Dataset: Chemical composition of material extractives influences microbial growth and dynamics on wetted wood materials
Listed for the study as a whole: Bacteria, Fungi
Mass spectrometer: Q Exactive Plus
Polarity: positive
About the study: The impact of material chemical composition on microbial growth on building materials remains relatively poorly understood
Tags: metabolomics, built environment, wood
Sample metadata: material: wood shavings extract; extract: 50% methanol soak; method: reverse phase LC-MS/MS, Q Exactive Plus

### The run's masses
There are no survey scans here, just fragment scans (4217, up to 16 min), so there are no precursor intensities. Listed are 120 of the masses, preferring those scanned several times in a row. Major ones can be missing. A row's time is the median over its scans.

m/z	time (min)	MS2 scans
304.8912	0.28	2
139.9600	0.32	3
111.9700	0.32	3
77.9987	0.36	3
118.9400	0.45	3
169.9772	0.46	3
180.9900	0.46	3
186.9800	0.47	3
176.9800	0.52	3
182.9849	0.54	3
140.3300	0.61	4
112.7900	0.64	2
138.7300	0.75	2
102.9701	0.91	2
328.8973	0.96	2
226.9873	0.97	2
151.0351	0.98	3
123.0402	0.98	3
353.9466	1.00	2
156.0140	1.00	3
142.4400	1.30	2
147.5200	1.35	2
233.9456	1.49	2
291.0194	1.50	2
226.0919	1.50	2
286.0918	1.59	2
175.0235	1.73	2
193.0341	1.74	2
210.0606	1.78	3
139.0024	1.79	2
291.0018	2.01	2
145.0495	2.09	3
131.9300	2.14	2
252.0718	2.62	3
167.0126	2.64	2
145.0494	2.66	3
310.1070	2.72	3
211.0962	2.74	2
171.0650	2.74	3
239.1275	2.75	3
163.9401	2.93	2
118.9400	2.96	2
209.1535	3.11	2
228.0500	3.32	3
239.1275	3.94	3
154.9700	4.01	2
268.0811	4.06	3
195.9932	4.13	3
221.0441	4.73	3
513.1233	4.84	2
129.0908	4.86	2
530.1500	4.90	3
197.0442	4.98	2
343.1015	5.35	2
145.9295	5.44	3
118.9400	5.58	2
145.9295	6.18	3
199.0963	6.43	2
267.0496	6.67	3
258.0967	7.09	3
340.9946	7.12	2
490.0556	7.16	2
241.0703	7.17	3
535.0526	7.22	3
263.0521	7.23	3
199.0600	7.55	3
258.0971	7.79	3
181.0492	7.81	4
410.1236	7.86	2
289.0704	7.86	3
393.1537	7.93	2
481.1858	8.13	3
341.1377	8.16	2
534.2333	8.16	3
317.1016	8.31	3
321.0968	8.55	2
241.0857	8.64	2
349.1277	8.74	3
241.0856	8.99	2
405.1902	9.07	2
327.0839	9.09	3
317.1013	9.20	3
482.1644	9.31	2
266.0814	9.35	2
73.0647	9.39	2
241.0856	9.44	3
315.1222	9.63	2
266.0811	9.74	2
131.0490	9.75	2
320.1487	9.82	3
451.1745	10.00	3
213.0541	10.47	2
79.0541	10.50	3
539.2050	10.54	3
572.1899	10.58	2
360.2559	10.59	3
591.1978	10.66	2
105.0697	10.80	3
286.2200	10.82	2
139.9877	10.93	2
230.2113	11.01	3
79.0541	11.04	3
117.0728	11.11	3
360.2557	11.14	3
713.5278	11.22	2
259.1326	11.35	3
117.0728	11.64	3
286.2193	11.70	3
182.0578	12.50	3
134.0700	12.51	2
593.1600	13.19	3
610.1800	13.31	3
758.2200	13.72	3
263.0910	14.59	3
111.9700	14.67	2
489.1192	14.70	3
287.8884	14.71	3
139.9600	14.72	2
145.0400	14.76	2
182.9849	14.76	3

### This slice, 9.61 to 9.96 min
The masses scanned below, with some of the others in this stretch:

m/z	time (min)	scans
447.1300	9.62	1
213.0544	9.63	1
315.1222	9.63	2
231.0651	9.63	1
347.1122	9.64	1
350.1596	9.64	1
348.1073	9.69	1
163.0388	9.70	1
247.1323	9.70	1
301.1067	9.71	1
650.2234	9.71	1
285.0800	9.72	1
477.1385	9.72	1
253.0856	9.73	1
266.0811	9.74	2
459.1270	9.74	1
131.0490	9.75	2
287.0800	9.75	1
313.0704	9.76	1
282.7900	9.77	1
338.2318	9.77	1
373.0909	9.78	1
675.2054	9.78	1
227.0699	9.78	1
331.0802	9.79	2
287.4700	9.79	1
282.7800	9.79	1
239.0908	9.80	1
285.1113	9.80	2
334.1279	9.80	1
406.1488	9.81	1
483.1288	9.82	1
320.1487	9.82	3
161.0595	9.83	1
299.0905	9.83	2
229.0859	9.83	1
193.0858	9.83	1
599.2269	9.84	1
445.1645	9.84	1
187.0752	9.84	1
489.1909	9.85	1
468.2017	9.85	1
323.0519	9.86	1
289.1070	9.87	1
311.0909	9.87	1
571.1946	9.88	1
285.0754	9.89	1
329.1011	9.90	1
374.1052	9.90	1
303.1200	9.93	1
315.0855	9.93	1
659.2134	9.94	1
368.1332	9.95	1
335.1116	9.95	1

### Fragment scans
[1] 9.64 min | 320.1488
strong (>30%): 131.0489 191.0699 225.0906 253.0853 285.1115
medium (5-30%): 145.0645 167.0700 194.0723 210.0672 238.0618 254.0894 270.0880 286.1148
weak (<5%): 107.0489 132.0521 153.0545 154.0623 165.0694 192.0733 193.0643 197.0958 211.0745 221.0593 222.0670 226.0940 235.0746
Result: Assigned ions: 285.1115 C17H17O4+, 253.0853 C16H13O3+, 131.0489 C9H7O+. Likely formula C17H18O5 ([M+NH4]+, ion C17H22NO5+). Confidence 0.96.

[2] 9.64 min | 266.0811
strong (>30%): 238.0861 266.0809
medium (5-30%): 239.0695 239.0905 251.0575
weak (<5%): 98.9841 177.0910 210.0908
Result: Ion formula probably C16H12NO3+. Confidence 0.61.

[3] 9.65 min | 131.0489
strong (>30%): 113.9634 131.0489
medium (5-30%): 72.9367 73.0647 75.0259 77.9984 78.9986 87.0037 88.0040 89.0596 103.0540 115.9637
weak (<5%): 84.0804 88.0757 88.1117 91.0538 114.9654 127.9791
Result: Ion formula probably C9H7O+. A better scan would help confirm this. Much of the strong signal is not assigned to this ion.

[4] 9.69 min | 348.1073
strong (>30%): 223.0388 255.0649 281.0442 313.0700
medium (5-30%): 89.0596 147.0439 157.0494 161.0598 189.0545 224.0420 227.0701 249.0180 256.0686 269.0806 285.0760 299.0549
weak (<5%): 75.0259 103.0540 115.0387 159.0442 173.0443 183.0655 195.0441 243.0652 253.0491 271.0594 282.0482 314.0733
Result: Assigned product ions: 281.0442 C16H9O5+, 255.0649 C15H11O4+. Ion formula probably C17H18NO7+. Confidence 0.79.

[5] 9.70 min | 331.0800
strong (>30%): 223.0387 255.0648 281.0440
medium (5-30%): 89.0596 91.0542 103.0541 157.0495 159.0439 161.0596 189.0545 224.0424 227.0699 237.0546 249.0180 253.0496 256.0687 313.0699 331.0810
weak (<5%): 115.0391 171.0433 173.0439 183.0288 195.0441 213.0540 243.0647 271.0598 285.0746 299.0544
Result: Fragment formulas: 281.0440 C16H9O5+, 255.0648 C15H11O4+. Ion formula probably C17H15O7+. Confidence 0.83.

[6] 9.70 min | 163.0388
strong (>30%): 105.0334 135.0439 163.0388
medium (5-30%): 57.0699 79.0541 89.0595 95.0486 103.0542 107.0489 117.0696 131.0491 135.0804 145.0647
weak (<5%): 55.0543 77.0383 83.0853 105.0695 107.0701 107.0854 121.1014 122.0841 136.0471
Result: Peaks explained: 135.0439 C8H7O2+, 105.0334 C7H5O+. Ion formula C9H7O3+; adduct and structure open. Confidence 1.00.

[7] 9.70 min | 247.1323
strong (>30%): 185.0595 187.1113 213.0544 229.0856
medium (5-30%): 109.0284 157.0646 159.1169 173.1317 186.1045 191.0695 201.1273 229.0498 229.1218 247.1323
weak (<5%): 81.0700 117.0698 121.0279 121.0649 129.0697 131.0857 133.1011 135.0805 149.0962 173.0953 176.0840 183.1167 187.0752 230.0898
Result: Fragments: 187.1113 C13H15O+, 185.0595 C12H9O2+. Likely formula C15H18O3 ([M+H]+, ion C15H19O3+). Confidence 0.83.

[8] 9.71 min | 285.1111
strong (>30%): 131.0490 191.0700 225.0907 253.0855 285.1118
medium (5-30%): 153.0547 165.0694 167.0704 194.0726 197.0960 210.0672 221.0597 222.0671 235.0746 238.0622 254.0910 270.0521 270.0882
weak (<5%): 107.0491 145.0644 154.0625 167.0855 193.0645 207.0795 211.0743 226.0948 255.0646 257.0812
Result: Assigned product ions: 253.0855 C16H13O3+, 235.0746 C16H11O2+, 225.0907 C15H13O2+, 197.0960 C14H13O+, 191.0700 C11H11O3+, 131.0490 C9H7O+. Ion formula C17H17O4+; adduct and structure open. Confidence 1.00.

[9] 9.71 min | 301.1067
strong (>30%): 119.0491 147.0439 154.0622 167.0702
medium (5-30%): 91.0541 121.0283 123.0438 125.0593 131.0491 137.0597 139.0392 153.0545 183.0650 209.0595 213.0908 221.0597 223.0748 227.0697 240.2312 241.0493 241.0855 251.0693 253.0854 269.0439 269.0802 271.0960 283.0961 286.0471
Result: Likely formula C17H16O5 ([M+H]+, ion C17H17O5+). Confidence 0.91.

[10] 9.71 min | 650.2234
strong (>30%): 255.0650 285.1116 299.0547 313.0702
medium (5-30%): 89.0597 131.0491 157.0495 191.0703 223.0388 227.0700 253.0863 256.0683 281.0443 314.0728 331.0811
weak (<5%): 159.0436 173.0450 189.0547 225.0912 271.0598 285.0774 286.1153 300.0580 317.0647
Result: Ion formula probably C34H36NO12+. This ion alone may not settle the call. Confidence 0.53.

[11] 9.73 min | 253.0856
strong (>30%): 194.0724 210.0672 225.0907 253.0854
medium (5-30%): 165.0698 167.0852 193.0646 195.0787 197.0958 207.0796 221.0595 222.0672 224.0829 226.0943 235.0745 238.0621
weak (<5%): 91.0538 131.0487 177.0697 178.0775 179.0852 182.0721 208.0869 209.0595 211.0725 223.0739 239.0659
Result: Assigned ions: 235.0745 C16H11O2+, 225.0907 C15H13O2+, 221.0595 C15H9O2+, 197.0958 C14H13O+, 167.0852 C13H11+, 165.0698 C13H9+. Ion formula C16H13O3+; adduct and structure open. Confidence 1.00.

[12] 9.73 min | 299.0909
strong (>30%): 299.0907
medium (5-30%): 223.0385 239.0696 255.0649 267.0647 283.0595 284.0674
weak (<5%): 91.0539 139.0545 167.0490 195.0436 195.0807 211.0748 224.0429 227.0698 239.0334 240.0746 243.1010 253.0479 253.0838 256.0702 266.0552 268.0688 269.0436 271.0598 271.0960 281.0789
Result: Assigned ions: 283.0595 C16H11O5+, 281.0789 C17H13O4+, 267.0647 C16H11O4+, 255.0649 C15H11O4+, 239.0696 C15H11O3+, 227.0698 C14H11O3+. Likely formula C17H14O5 ([M+H]+, ion C17H15O5+). Confidence 0.92.

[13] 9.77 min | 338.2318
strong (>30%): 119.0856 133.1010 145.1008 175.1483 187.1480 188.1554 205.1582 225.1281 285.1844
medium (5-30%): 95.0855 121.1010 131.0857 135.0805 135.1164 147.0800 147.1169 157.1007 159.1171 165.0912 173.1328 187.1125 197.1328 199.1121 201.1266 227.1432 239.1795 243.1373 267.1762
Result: Assigned ions: 205.1582 C14H21O+, 187.1480 C14H19+, 145.1008 C11H13+. Likely formula C19H28O4 ([M+NH4]+, ion C19H32NO4+). Confidence 0.96.

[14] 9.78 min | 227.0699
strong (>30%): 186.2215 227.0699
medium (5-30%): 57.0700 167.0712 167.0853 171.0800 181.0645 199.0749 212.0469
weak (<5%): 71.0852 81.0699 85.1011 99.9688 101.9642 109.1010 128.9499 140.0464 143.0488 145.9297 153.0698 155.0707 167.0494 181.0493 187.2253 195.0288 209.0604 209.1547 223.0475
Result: Ion formula probably C14H11O3+.

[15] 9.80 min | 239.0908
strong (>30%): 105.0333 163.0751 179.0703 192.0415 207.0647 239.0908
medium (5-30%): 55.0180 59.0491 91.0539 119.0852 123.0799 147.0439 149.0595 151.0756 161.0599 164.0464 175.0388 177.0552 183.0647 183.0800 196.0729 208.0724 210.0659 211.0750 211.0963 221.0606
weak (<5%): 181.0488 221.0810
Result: Ion formula probably C10H16NaO5+. This ion alone may not settle the call. Confidence 0.84.

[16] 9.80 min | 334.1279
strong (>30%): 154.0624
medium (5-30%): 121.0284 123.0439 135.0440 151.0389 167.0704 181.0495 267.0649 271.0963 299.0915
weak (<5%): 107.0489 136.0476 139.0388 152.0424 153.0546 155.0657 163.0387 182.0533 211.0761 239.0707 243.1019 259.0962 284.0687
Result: Assigned ions: 181.0495 C9H9O4+, 151.0389 C8H7O3+, 135.0440 C8H7O2+, 121.0284 C7H5O2+. Ion formula probably C17H20NO6+. Confidence 0.54.

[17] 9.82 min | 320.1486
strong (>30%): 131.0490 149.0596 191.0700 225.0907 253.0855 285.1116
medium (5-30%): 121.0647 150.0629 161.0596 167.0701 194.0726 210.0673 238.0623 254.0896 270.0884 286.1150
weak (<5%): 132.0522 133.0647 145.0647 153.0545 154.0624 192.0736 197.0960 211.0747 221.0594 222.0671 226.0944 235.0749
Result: Peaks explained: 285.1116 C17H17O4+, 253.0855 C16H13O3+, 149.0596 C9H9O2+, 131.0490 C9H7O+. Likely formula C17H18O5 ([M+NH4]+, ion C17H22NO5+). Confidence 0.96.

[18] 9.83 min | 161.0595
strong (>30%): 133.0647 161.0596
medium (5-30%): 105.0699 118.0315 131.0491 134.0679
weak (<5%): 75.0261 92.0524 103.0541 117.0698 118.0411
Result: Fragment formulas: 133.0647 C9H9O+, 131.0491 C9H7O+, 105.0699 C8H9+. Ion formula C10H9O2+; adduct and structure open. Confidence 1.00.

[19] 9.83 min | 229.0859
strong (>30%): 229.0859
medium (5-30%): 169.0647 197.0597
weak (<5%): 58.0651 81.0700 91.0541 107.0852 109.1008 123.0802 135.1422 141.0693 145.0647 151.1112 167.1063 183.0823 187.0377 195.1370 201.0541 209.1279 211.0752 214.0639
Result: Fragment formulas: 211.0752 C14H11O2+, 197.0597 C13H9O2+, 169.0647 C12H9O+, 141.0693 C11H9+. Ion formula C14H13O3+; adduct and structure open. Confidence 0.98.
Chance of each structure for C14H12O3 [M+H]+:
- 2-benzyl-5-methoxycyclohexa-2,5-diene-1,4-dione, COC1=CC(=O)C(Cc2ccccc2)=CC1=O (0.06)
- Xanthyletin, CC1(C)C=Cc2cc3ccc(=O)oc3cc2O1 (0.04)
- other (0.90)

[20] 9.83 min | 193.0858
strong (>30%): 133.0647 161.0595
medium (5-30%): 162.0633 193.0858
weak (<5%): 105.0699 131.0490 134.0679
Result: Assigned product ions: 161.0595 C10H9O2+, 133.0647 C9H9O+, 131.0490 C9H7O+. Ion formula C11H13O3+; adduct and structure open. Confidence 1.00.

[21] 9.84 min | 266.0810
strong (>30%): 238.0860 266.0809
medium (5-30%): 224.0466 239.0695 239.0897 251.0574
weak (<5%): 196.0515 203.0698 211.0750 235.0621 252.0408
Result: Fragments: 239.0695 C15H11O3+, 238.0860 C15H12NO2+. Ion formula probably C16H12NO3+. Confidence 0.61.

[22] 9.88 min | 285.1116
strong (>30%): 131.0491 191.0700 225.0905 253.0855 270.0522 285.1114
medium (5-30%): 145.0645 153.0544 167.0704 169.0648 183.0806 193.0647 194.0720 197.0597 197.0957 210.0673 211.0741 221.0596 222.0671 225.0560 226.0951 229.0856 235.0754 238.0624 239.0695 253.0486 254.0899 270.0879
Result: Fragments: 253.0855 C16H13O3+, 131.0491 C9H7O+. Ion formula C17H17O4+; adduct and structure open. Confidence 1.00.

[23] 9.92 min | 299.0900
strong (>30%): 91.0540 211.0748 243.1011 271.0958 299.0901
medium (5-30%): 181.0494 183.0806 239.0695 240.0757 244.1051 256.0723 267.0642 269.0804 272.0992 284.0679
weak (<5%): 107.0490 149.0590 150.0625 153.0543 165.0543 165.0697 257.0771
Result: Fragments: 271.0958 C16H15O4+, 243.1011 C15H15O3+, 91.0540 C7H7+. Ion formula C17H15O5+; adduct and structure open. Confidence 1.00.

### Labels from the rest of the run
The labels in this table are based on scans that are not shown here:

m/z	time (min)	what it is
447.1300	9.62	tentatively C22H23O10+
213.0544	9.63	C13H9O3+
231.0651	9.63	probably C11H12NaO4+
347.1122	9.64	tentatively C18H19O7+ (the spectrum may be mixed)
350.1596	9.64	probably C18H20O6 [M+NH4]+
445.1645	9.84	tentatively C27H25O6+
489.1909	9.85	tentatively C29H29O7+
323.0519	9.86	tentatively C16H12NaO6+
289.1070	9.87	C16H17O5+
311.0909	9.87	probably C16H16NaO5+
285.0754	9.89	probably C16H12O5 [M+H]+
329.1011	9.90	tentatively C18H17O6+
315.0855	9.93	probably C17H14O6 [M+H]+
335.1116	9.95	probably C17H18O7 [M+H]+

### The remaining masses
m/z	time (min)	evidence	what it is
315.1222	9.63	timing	probably [M+H-H2O]+ of the molecule that gives 350.1596 (C18H20O6)
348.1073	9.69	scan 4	tentatively C17H18NO7+
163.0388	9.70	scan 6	C9H7O3+
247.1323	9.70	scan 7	probably C15H18O3 [M+H]+
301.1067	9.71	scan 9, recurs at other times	probably C17H16O5 [M+H]+ (perhaps background, or a peak's tail)
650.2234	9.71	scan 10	tentatively C34H36NO12+
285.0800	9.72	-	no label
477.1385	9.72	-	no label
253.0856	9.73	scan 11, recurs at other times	C16H13O3+ (perhaps background, or a peak's tail)
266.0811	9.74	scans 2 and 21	tentatively C16H12NO3+
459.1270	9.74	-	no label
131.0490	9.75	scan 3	tentatively C9H7O+ (the spectrum may be mixed)
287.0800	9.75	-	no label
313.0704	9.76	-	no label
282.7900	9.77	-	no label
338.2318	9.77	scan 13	probably C19H28O4 [M+NH4]+
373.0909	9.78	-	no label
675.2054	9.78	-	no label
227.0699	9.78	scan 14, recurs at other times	tentatively C14H11O3+ (perhaps background, or a peak's tail)
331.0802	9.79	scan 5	tentatively C17H15O7+
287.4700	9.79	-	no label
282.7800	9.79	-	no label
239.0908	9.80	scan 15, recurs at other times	tentatively C10H16NaO5+ (perhaps background, or a peak's tail)
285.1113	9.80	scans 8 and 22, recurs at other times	C17H17O4+ (perhaps background, or a peak's tail)
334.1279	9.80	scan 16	tentatively C17H20NO6+
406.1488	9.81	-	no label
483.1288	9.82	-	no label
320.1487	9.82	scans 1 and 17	probably C17H18O5 [M+NH4]+
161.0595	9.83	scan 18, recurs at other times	C10H9O2+ (perhaps background, or a peak's tail)
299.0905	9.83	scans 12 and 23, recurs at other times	probably C17H14O5 [M+H]+ (perhaps background, or a peak's tail)
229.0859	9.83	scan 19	C14H13O3+
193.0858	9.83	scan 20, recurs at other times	C11H13O3+ (perhaps background, or a peak's tail)
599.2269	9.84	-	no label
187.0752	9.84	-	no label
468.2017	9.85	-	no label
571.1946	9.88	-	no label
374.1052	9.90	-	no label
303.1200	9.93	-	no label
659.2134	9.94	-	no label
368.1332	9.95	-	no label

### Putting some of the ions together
- At 9.64 min, 2 masses probably come from one molecule, C18H20O6: 350.1596 [M+NH4]+ and 315.1222 [M+H-H2O]+.